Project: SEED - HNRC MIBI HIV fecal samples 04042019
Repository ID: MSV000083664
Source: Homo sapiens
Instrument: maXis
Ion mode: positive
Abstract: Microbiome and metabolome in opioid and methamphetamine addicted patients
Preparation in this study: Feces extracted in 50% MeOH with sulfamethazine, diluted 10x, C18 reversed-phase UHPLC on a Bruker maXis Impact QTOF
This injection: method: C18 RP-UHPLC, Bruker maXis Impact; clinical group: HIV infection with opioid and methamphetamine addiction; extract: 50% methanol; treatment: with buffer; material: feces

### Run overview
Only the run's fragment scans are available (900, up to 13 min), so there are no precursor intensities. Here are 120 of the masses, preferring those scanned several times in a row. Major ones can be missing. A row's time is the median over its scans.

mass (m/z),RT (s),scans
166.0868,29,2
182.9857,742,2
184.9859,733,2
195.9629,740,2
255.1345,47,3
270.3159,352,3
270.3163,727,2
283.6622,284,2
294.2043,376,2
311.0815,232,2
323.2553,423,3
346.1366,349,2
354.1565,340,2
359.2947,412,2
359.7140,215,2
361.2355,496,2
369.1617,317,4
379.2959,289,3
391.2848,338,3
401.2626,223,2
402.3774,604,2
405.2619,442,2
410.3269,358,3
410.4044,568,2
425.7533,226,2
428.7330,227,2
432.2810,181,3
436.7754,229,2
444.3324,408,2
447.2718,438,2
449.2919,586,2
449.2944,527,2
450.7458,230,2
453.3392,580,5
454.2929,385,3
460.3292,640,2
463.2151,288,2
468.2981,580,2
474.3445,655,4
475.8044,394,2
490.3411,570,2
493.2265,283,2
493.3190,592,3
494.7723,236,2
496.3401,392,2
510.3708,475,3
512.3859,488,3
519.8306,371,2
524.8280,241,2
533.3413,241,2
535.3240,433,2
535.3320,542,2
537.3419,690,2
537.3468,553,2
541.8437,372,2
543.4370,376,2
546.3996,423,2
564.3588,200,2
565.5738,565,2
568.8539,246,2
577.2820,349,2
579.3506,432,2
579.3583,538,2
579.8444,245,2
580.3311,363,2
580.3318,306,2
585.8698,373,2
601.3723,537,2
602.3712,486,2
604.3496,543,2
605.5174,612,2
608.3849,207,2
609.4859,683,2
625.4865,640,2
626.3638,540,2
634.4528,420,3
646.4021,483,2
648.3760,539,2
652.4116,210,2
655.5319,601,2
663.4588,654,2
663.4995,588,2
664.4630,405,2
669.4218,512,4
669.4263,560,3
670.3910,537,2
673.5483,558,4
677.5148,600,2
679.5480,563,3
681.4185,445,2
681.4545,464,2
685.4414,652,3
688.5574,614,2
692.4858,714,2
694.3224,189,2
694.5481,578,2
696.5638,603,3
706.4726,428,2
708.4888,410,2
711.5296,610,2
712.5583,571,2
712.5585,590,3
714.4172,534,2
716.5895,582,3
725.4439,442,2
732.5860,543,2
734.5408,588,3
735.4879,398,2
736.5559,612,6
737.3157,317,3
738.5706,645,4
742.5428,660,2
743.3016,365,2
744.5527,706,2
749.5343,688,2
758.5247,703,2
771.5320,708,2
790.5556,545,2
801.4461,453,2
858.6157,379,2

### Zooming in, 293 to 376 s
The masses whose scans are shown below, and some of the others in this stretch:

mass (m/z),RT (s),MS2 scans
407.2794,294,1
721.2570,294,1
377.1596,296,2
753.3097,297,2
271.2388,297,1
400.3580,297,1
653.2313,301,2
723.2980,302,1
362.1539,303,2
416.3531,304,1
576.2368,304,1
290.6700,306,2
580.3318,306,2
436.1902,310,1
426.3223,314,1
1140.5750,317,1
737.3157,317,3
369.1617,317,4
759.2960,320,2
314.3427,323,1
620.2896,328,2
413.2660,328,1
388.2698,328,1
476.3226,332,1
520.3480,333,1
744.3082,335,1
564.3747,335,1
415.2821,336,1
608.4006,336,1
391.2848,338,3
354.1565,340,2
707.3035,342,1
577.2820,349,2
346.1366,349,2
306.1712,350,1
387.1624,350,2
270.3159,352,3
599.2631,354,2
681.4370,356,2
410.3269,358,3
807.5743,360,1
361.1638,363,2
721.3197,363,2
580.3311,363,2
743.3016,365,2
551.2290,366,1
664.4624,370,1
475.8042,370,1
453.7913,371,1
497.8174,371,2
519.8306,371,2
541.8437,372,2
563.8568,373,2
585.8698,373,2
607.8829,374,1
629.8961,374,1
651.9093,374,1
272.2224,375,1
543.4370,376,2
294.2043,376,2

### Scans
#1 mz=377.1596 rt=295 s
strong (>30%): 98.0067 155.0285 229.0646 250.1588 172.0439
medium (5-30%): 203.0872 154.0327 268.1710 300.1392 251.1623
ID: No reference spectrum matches. No confident formula.

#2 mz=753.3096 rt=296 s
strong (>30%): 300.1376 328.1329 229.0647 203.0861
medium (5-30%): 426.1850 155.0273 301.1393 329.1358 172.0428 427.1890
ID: [M+H]+ of C37H48N6O7S2; best candidate, uncertain: CC(C)C(NC(=O)N(C)Cc1csc(C(C)(O)CO)n1)C(=O)NC(Cc1ccccc1)CC(O)C(Cc1ccccc1)NC(=O)OCc1cncs1.
Peaks: 172.0428 C7H10NO2S+; 155.0273 C6H7N2OS+
Chance of each structure for C37H48N6O7S2 [M+H]+: CC(C)C(NC(=O)N(C)Cc1csc(C(C)(O)CO)n1)C(=O)NC(Cc1ccccc1)CC(O)C(Cc1ccccc1)NC(=O)OCc1cncs1 63%; CC(C)C(NC(=O)N(C)Cc1csc(C(C)(C)OO)n1)C(=O)NC(Cc1ccccc1)CC(O)C(Cc1ccccc1)NC(=O)OCc1cncs1 8%; other 29%

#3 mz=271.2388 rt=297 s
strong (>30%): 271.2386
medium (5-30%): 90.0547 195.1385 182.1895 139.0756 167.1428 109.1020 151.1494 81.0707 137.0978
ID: Best ion formula, uncertain: C15H31N2O2+.
Peaks: 271.2386 C15H31N2O2+ precursor; 167.1428 C11H19O+; 151.1494 C11H19+; 139.0756 C8H11O2+; 109.1020 C8H13+; 90.0547 C3H8NO2+; 81.0707 C6H9+

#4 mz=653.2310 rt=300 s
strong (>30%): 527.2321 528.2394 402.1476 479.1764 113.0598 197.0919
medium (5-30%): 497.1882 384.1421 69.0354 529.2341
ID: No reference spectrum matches. No confident formula.

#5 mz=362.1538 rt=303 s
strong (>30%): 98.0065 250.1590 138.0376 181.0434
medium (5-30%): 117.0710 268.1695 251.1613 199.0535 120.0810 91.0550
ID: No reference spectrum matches. No confident formula. Small ions: 120.0810 C8H10N+, 117.0710 C9H9+, 91.0550 C7H7+.

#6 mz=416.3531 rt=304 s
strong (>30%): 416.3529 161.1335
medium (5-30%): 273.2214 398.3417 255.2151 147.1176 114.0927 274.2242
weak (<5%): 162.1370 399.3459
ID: Likely Tomatidine, CC1CCC2(NC1)OC1CC3C4CCC5CC(O)CCC5(C)C4CCC3(C)C1C2C (C27H45NO2, [M+H]+).
Peaks: 416.3529 C27H46NO2+ precursor; 398.3417 C27H44NO+; 273.2214 C19H29O+; 161.1335 C12H17+; 147.1176 C11H15+; 114.0927 C6H12NO+
Chance of each structure for C27H45NO2 [M+H]+: Tomatidine, CC1CCC2(NC1)OC1CC3C4CCC5CC(O)CCC5(C)C4CCC3(C)C1C2C 90%; other 10%

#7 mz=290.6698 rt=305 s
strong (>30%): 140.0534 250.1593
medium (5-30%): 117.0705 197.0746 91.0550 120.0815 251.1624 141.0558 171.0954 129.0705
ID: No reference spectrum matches. No confident formula.

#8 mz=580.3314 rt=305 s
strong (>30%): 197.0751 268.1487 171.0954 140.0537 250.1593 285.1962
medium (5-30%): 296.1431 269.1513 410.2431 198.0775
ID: Tentatively CC(C)c1nc(CN(C)C(=O)NC(C(=O)NC(Cc2ccccc2)CC(O)C(N)Cc2ccccc2)C(C)C)cs1 or a related isomer (C32H45N5O3S, [M+H]+). Class: Carboxylic acids and derivatives.
Peaks: 296.1431 C14H22N3O2S+; 268.1487 C13H22N3OS+; 197.0751 C9H13N2OS+; 171.0954 C8H15N2S+; 140.0537 C7H10NS+
Chance of each structure for C32H45N5O3S [M+H]+: CC(C)c1nc(CN(C)C(=O)NC(C(=O)NC(Cc2ccccc2)CC(O)C(N)Cc2ccccc2)C(C)C)cs1 48%; other 52%

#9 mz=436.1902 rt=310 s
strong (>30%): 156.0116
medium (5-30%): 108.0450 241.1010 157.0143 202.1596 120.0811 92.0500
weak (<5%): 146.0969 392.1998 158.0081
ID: Likely CC(C)CN(CC(O)C(Cc1ccccc1)NC(=O)O)S(=O)(=O)c1ccc(N)cc1 (C21H29N3O5S, [M+H]+).
Peaks: 241.1010 C11H17N2O2S+ (piece *CN(CC(C)C)S(=O)(=O)c1ccc(N)cc1); 202.1596 C14H20N+; 156.0116 C6H6NO2S+ (piece *S(=O)(=O)c1ccc(N)cc1); 146.0969 C10H12N+; 120.0811 C8H10N+; 108.0450 C6H6NO+; 92.0500 C6H6N+ (piece *c1ccc(N)cc1)
Chance of each structure for C21H29N3O5S [M+H]+: CC(C)CN(CC(O)C(Cc1ccccc1)NC(=O)O)S(=O)(=O)c1ccc(N)cc1 74%; other 26%

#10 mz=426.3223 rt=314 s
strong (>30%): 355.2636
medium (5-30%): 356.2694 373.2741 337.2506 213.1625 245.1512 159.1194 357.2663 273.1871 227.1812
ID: cholic acid, CC(CCC(=O)O)C1CCC2C3C(O)CC4CC(O)CCC4(C)C3CC(O)C12C or a close isomer (C24H40O5, [M+NH4]+). This scan alone may not settle the call.
Peaks: 373.2741 C24H37O3+; 355.2636 C24H35O2+; 227.1812 C17H23+
Chance of each structure for C24H40O5 [M+NH4]+: cholic acid, CC(CCC(=O)O)C1CCC2C3C(O)CC4CC(O)CCC4(C)C3CC(O)C12C 38%; CC(CCC(=O)O)C1C(O)CC2C3C(O)CC4CCCCC4(C)C3CC(O)C21C 5%; CC(CCC(=O)O)C1CC(O)C2C3CCC4CC(O)CCC4(C)C3C(O)CC12C 5%; avicholic acid, CC(CCC(=O)O)C1C(O)CC2C3C(O)CC4CC(O)CCC4(C)C3CCC21C 4%; CC(CCC(=O)O)C1CCC2C3C(O)CC4CC(O)CCC4(C)C3C(O)CC12C 3%; other 45%

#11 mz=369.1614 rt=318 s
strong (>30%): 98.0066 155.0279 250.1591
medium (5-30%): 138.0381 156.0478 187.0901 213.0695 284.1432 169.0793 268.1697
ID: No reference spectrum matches. No confident formula.

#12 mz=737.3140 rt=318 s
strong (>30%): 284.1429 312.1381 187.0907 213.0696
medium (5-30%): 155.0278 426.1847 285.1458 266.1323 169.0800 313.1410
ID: [M+H]+ of C37H48N6O6S2; best candidate, uncertain: Hydroxy Ritonavir, CC(C)C(NC(=O)N(C)Cc1csc(C(C)(C)O)n1)C(=O)NC(Cc1ccccc1)CC(O)C(Cc1ccccc1)NC(=O)OCc1cncs1.
Peaks: 213.0696 C9H13N2O2S+; 187.0907 C8H15N2OS+; 169.0800 C8H13N2S+; 155.0278 C6H7N2OS+
Chance of each structure for C37H48N6O6S2 [M+H]+: Hydroxy Ritonavir, CC(C)C(NC(=O)N(C)Cc1csc(C(C)(C)O)n1)C(=O)NC(Cc1ccccc1)CC(O)C(Cc1ccccc1)NC(=O)OCc1cncs1 67%; other 33%

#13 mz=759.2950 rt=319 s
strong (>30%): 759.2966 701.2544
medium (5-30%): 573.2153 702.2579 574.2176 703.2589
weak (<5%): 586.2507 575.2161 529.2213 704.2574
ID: Comes out with scan 12, and together they fit one molecule, C37H48N6O6S2, as [M+H]+ there and [M+Na]+ here. The ion is then C37H48N6NaO6S2+.

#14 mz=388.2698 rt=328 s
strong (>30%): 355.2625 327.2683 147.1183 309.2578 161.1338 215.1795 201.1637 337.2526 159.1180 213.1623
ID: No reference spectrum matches. No confident formula. Small ions: 161.1338 C12H17+, 159.1180 C12H15+.

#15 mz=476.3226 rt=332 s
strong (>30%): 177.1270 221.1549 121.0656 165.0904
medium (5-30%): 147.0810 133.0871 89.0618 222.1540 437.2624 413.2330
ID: Composition C24H46NO8+; not identified further. This scan alone may not settle the call.

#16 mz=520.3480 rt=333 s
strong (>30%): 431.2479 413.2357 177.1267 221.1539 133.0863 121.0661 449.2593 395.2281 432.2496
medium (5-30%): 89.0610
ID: Best ion formula, uncertain: C26H50NO9+. This scan alone may not settle the call.

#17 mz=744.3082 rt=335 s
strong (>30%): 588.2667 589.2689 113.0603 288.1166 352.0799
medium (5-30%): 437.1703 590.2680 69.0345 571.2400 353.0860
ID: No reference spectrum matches. No confident formula. Small ions: 113.0603 C6H9O2+, 69.0345 C4H5O+.

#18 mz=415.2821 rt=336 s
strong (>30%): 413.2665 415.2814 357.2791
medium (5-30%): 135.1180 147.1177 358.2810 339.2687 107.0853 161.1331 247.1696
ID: Composition C24H40NaO4+; not identified further.

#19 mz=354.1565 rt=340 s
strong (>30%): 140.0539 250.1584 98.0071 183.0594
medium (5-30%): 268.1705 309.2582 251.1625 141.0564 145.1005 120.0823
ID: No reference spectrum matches. No confident formula.

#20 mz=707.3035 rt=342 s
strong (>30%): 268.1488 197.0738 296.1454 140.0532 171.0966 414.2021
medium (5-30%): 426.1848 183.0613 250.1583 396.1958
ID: Ion C36H47N6O5S2+, likely [M+H]+ of C36H46N6O5S2; structure open.
Peaks: 268.1488 C13H22N3OS+; 197.0738 C7H11N5S+•; 171.0966 C8H15N2S+; 140.0532 C7H10NS+
Chance of each structure for C36H46N6O5S2 [M+H]+: CC(C)c1nc(CNC(=O)NC(C(=O)NC(Cc2ccccc2)CC(O)C(Cc2ccccc2)NC(=O)OCc2cncs2)C(C)C)cs1 26%; CC(C)c1nc(CN(C)C(=O)NC(C(=O)NC(Cc2ccccc2)CC(O)C(Cc2ccccc2)NC(=O)Oc2cncs2)C(C)C)cs1 (in silico) 4%; CC(C)c1nc(CNC(=O)NC(C(=O)NC(Cc2ccccc2)C(O)CC(Cc2ccccc2)NC(=O)OCc2cncs2)C(C)C)cs1 (in silico) 3%; other 67%

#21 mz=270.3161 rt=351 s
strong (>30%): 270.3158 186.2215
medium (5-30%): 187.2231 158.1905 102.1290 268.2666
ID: Composition C18H40N+; not identified further. This scan alone may not settle the call.

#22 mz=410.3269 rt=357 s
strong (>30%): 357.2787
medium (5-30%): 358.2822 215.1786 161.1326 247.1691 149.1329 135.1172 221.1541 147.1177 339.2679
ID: [M+NH4]+ of C24H40O4; probably Deoxycholic acid, CC(CCC(=O)O)C1CCC2C3CCC4CC(O)CCC4(C)C3CC(O)C12C or a near isomer. Class: Steroids and steroid derivatives.
Peaks: 357.2787 C24H37O2+; 221.1541 C14H21O2+; 161.1326 C12H17+; 149.1329 C11H17+; 147.1177 C11H15+; 135.1172 C10H15+
Chance of each structure for C24H40O4 [M+NH4]+: Deoxycholic acid, CC(CCC(=O)O)C1CCC2C3CCC4CC(O)CCC4(C)C3CC(O)C12C 41%; Hyodeoxycholic acid, CC(CCC(=O)O)C1CCC2C3CC(O)C4CC(O)CCC4(C)C3CCC12C 8%; ChenoDeoxyCholic acid, CC(CCC(=O)O)C1CCC2C3C(O)CC4CC(O)CCC4(C)C3CCC12C 8%; CC(CCC(=O)O)C1CCC2C3CCC4CC(O)CCC4(C)C3C(O)CC12C 4%; 11beta,12beta-Dihydroxy-5beta-cholan-24-oic Acid, CC(CCC(=O)O)C1CCC2C3CCC4CCCCC4(C)C3C(O)C(O)C12C 4%; other 35%

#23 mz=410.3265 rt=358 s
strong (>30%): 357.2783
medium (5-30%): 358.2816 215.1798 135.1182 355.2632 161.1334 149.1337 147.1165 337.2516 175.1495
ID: Ion C24H44NO4+, likely [M+NH4]+ of C24H40O4; structure open.

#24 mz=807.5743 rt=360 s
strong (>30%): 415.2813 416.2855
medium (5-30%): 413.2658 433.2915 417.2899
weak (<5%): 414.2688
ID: Elutes with scan 22, and the two masses fit one molecule, C24H40O4, as [M+NH4]+ there and [2M+Na]+ here. So this ion is probably C48H80NaO8+.

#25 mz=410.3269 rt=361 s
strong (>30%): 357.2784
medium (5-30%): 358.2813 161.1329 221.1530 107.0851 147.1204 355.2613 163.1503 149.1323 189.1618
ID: Ion C24H44NO4+, likely [M+NH4]+ of C24H40O4; structure open.

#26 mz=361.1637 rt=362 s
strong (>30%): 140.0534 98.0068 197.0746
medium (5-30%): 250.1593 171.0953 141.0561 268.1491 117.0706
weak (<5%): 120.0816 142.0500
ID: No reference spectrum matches. Tentative formulas, best first: C12H29N2O8S+, score 0.08. Small ions: 117.0706 C9H9+.

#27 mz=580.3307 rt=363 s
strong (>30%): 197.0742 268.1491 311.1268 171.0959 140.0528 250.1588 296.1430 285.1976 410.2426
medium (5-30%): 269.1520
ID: Tentatively CC(C)c1nc(CN(C)C(=O)NC(C(=O)NC(Cc2ccccc2)CC(O)C(N)Cc2ccccc2)C(C)C)cs1 or a related isomer (C32H45N5O3S, [M+H]+). Class: Carboxylic acids and derivatives.
Peaks: 410.2426 C25H34N2OS+•; 311.1268 C17H17N3O3+•; 296.1430 C14H22N3O2S+; 285.1976 C18H25N2O+; 268.1491 C13H22N3OS+; 250.1588 C10H24N3O2S+; 171.0959 C8H15N2S+; 140.0528 C7H10NS+
Chance of each structure for C32H45N5O3S [M+H]+: CC(C)c1nc(CN(C)C(=O)NC(C(=O)NC(Cc2ccccc2)CC(O)C(N)Cc2ccccc2)C(C)C)cs1 45%; other 55%

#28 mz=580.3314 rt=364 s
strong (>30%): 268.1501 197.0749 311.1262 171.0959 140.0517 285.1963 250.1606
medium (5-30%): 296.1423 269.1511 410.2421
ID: Tentatively CC(C)c1nc(CN(C)C(=O)NC(C(=O)NC(Cc2ccccc2)CC(O)C(N)Cc2ccccc2)C(C)C)cs1 or a related isomer (C32H45N5O3S, [M+H]+). Class: Carboxylic acids and derivatives.
Peaks: 410.2421 C25H34N2OS+•; 311.1262 C17H17N3O3+•; 296.1423 C19H20O3+•; 197.0749 C9H13N2OS+; 171.0959 C8H15N2S+
Chance of each structure for C32H45N5O3S [M+H]+: CC(C)c1nc(CN(C)C(=O)NC(C(=O)NC(Cc2ccccc2)CC(O)C(N)Cc2ccccc2)C(C)C)cs1 46%; other 54%

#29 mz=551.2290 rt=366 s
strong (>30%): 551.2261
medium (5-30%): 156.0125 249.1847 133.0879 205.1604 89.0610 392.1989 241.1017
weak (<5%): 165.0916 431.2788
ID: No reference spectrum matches. No confident formula.

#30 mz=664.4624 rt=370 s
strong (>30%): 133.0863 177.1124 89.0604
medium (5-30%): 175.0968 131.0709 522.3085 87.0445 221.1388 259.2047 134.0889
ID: Best ion formula, uncertain: C34H66NO11+.
Peaks: 221.1388 C10H21O5+; 177.1124 C8H17O4+; 175.0968 C8H15O4+; 133.0863 C6H13O3+; 131.0709 C6H11O3+; 89.0604 C4H9O2+; 87.0445 C4H7O2+
Chance of each structure for C34H62O11 [M+NH4]+: Oxtoxynol-10, CC(C)(C)CC(C)(C)c1ccc(OCCOCCOCCOCCOCCOCCOCCOCCOCCOCCO)cc1 35%; CCCCCCCCc1ccc(OCCOCCOCCOCCOCCOCCOCCOCCOCCOCCO)cc1 8%; CCCCCCCCc1ccccc1OCCOCCOCCOCCOCCOCCOCCOCCOCCOCCO 6%; CC(C)(C)c1ccc(OCCOCCOCCOCCOCCOCCOCCOCCOCCOCCO)c(C(C)(C)C)c1 6%; CCCCCC(C)(C)c1ccc(OCCOCCOCCOCCOCCOCCOCCOCCOCCOCCO)cc1 5%; other 40%

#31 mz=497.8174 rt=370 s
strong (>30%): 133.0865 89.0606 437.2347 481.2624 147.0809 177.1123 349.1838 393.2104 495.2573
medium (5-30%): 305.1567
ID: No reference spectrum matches. No confident formula. Small ions: 133.0865 C6H13O3+, 89.0606 C4H9O2+.

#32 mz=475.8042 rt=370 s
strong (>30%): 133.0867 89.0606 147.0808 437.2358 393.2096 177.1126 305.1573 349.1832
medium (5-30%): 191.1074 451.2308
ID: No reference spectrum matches. No confident formula. Small ions: 133.0867 C6H13O3+, 89.0606 C4H9O2+.

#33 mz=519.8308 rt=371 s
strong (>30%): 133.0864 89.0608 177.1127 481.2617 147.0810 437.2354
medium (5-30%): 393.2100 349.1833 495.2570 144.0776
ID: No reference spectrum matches. No confident formula. Small ions: 133.0864 C6H13O3+, 89.0608 C4H9O2+.

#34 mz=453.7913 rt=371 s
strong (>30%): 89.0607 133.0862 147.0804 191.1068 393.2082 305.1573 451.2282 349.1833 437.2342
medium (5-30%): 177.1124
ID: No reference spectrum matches. No confident formula. Small ions: 89.0607 C4H9O2+.

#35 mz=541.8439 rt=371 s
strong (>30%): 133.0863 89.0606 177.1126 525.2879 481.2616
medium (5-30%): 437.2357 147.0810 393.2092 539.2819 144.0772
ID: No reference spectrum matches. No confident formula. Small ions: 144.0772 C5H10N3O2+, 89.0606 C4H9O2+.

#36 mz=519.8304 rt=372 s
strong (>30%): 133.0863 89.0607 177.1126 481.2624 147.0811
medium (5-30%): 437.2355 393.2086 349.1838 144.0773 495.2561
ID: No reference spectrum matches. No confident formula. Small ions: 144.0773 C5H10N3O2+, 89.0607 C4H9O2+.

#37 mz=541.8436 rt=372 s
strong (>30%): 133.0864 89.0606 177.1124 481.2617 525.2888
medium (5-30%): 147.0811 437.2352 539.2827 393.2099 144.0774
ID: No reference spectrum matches. No confident formula. Small ions: 144.0774 C5H10N3O2+, 89.0606 C4H9O2+.

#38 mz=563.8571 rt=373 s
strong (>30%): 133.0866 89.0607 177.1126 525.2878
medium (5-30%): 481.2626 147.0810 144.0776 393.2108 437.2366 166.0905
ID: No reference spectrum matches. No confident formula. Small ions: 133.0866 C6H13O3+, 89.0607 C4H9O2+.

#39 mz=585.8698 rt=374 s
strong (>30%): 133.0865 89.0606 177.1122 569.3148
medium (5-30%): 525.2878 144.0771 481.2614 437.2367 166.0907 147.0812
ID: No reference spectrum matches. No confident formula. Small ions: 144.0771 C5H10N3O2+, 133.0865 C6H13O3+, 89.0606 C4H9O2+.

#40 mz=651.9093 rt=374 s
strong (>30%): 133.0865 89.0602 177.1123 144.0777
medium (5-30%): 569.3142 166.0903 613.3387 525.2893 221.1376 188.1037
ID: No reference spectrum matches. No confident formula. Small ions: 133.0865 C6H13O3+, 89.0602 C4H9O2+.

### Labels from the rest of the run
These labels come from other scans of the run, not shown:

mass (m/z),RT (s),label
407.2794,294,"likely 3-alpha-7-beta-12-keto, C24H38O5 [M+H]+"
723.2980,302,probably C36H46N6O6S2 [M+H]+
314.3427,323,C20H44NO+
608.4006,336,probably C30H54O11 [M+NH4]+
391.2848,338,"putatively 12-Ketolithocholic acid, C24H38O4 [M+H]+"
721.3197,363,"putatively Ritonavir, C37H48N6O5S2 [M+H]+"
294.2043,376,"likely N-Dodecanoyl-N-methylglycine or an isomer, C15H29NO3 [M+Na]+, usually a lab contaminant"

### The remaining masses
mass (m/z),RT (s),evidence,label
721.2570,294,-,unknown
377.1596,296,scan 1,unknown
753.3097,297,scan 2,"tentatively CC(C)C(NC(=O)N(C)Cc1csc(C(C)(O)CO)n1)C(=O)NC(Cc1ccccc1)CC(O)C(Cc1ccccc1)NC(=O)OCc1cncs1, C37H48N6O7S2 [M+H]+"
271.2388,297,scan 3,tentatively C15H31N2O2+
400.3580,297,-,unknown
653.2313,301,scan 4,unknown
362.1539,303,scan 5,unknown
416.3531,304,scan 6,"likely Tomatidine, C27H45NO2 [M+H]+"
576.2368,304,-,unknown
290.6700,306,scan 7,unknown
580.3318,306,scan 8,"tentatively CC(C)c1nc(CN(C)C(=O)NC(C(=O)NC(Cc2ccccc2)CC(O)C(N)Cc2ccccc2)C(C)C)cs1 or an isomer, C32H45N5O3S [M+H]+"
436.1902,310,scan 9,"likely CC(C)CN(CC(O)C(Cc1ccccc1)NC(=O)O)S(=O)(=O)c1ccc(N)cc1, C21H29N3O5S [M+H]+"
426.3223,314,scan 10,"likely cholic acid or an isomer, C24H40O5 [M+NH4]+"
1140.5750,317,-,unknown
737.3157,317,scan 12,"tentatively Hydroxy Ritonavir, C37H48N6O6S2 [M+H]+"
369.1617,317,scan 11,unknown
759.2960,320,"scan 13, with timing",probably [M+Na]+ of the molecule that gives 737.3157 (tentatively Hydroxy Ritonavir)
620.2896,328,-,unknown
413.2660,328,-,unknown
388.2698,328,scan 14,unknown
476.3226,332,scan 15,probably C24H46NO8+
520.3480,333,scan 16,tentatively C26H50NO9+
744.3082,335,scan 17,unknown
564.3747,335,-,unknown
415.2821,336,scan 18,probably C24H40NaO4+
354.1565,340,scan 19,unknown
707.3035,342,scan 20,probably C36H46N6O5S2 [M+H]+
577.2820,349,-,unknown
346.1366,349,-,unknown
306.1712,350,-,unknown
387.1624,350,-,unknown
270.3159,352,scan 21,probably C18H40N+
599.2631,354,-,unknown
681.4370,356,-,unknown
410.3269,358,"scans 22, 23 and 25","likely Deoxycholic acid or an isomer, C24H40O4 [M+NH4]+"
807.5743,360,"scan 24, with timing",probably [2M+Na]+ of the molecule that gives 410.3269 (likely Deoxycholic acid or an isomer)
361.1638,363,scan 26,unknown
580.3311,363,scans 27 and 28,"tentatively CC(C)c1nc(CN(C)C(=O)NC(C(=O)NC(Cc2ccccc2)CC(O)C(N)Cc2ccccc2)C(C)C)cs1 or an isomer, C32H45N5O3S [M+H]+"
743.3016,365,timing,probably [M+Na]+ of the molecule that gives 721.3197 (putatively Ritonavir)
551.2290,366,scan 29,unknown
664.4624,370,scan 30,tentatively C34H66NO11+
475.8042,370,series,"likely an ethoxylated polymer, one of a series with steps of C2H4O"
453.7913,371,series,"likely an ethoxylated polymer, one of a series with steps of C2H4O"
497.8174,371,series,"likely an ethoxylated polymer, one of a series with steps of C2H4O"
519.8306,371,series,"likely an ethoxylated polymer, one of a series with steps of C2H4O"
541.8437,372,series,"likely an ethoxylated polymer, one of a series with steps of C2H4O"
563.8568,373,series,"likely an ethoxylated polymer, one of a series with steps of C2H4O"
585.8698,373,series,"likely an ethoxylated polymer, one of a series with steps of C2H4O"
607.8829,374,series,"likely an ethoxylated polymer, one of a series with steps of C2H4O"
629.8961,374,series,"likely an ethoxylated polymer, one of a series with steps of C2H4O"
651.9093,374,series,"likely an ethoxylated polymer, one of a series with steps of C2H4O"
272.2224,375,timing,"probably [M+H]+ of the molecule that gives 294.2043 (likely N-Dodecanoyl-N-methylglycine or an isomer), usually a lab contaminant"
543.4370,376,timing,"probably [2M+H]+ of the molecule that gives 294.2043 (likely N-Dodecanoyl-N-methylglycine or an isomer), usually a lab contaminant"

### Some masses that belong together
- At 317 s, 2 masses probably come from one molecule, tentatively Hydroxy Ritonavir (C37H48N6O6S2): 737.3157 [M+H]+ and 759.2960 [M+Na]+.
- At 358 s, 2 masses probably come from one molecule, likely Deoxycholic acid or an isomer (C24H40O4): 410.3269 [M+NH4]+ and 807.5743 [2M+Na]+.
- At 363 s, 2 masses probably come from one molecule, putatively Ritonavir (C37H48N6O5S2): 721.3197 [M+H]+ and 743.3016 [M+Na]+.
- At 376 s, 3 masses probably come from one molecule, likely N-Dodecanoyl-N-methylglycine or an isomer (C15H29NO3), usually a lab contaminant: 294.2043 [M+Na]+, 272.2224 [M+H]+ and 543.4370 [2M+H]+.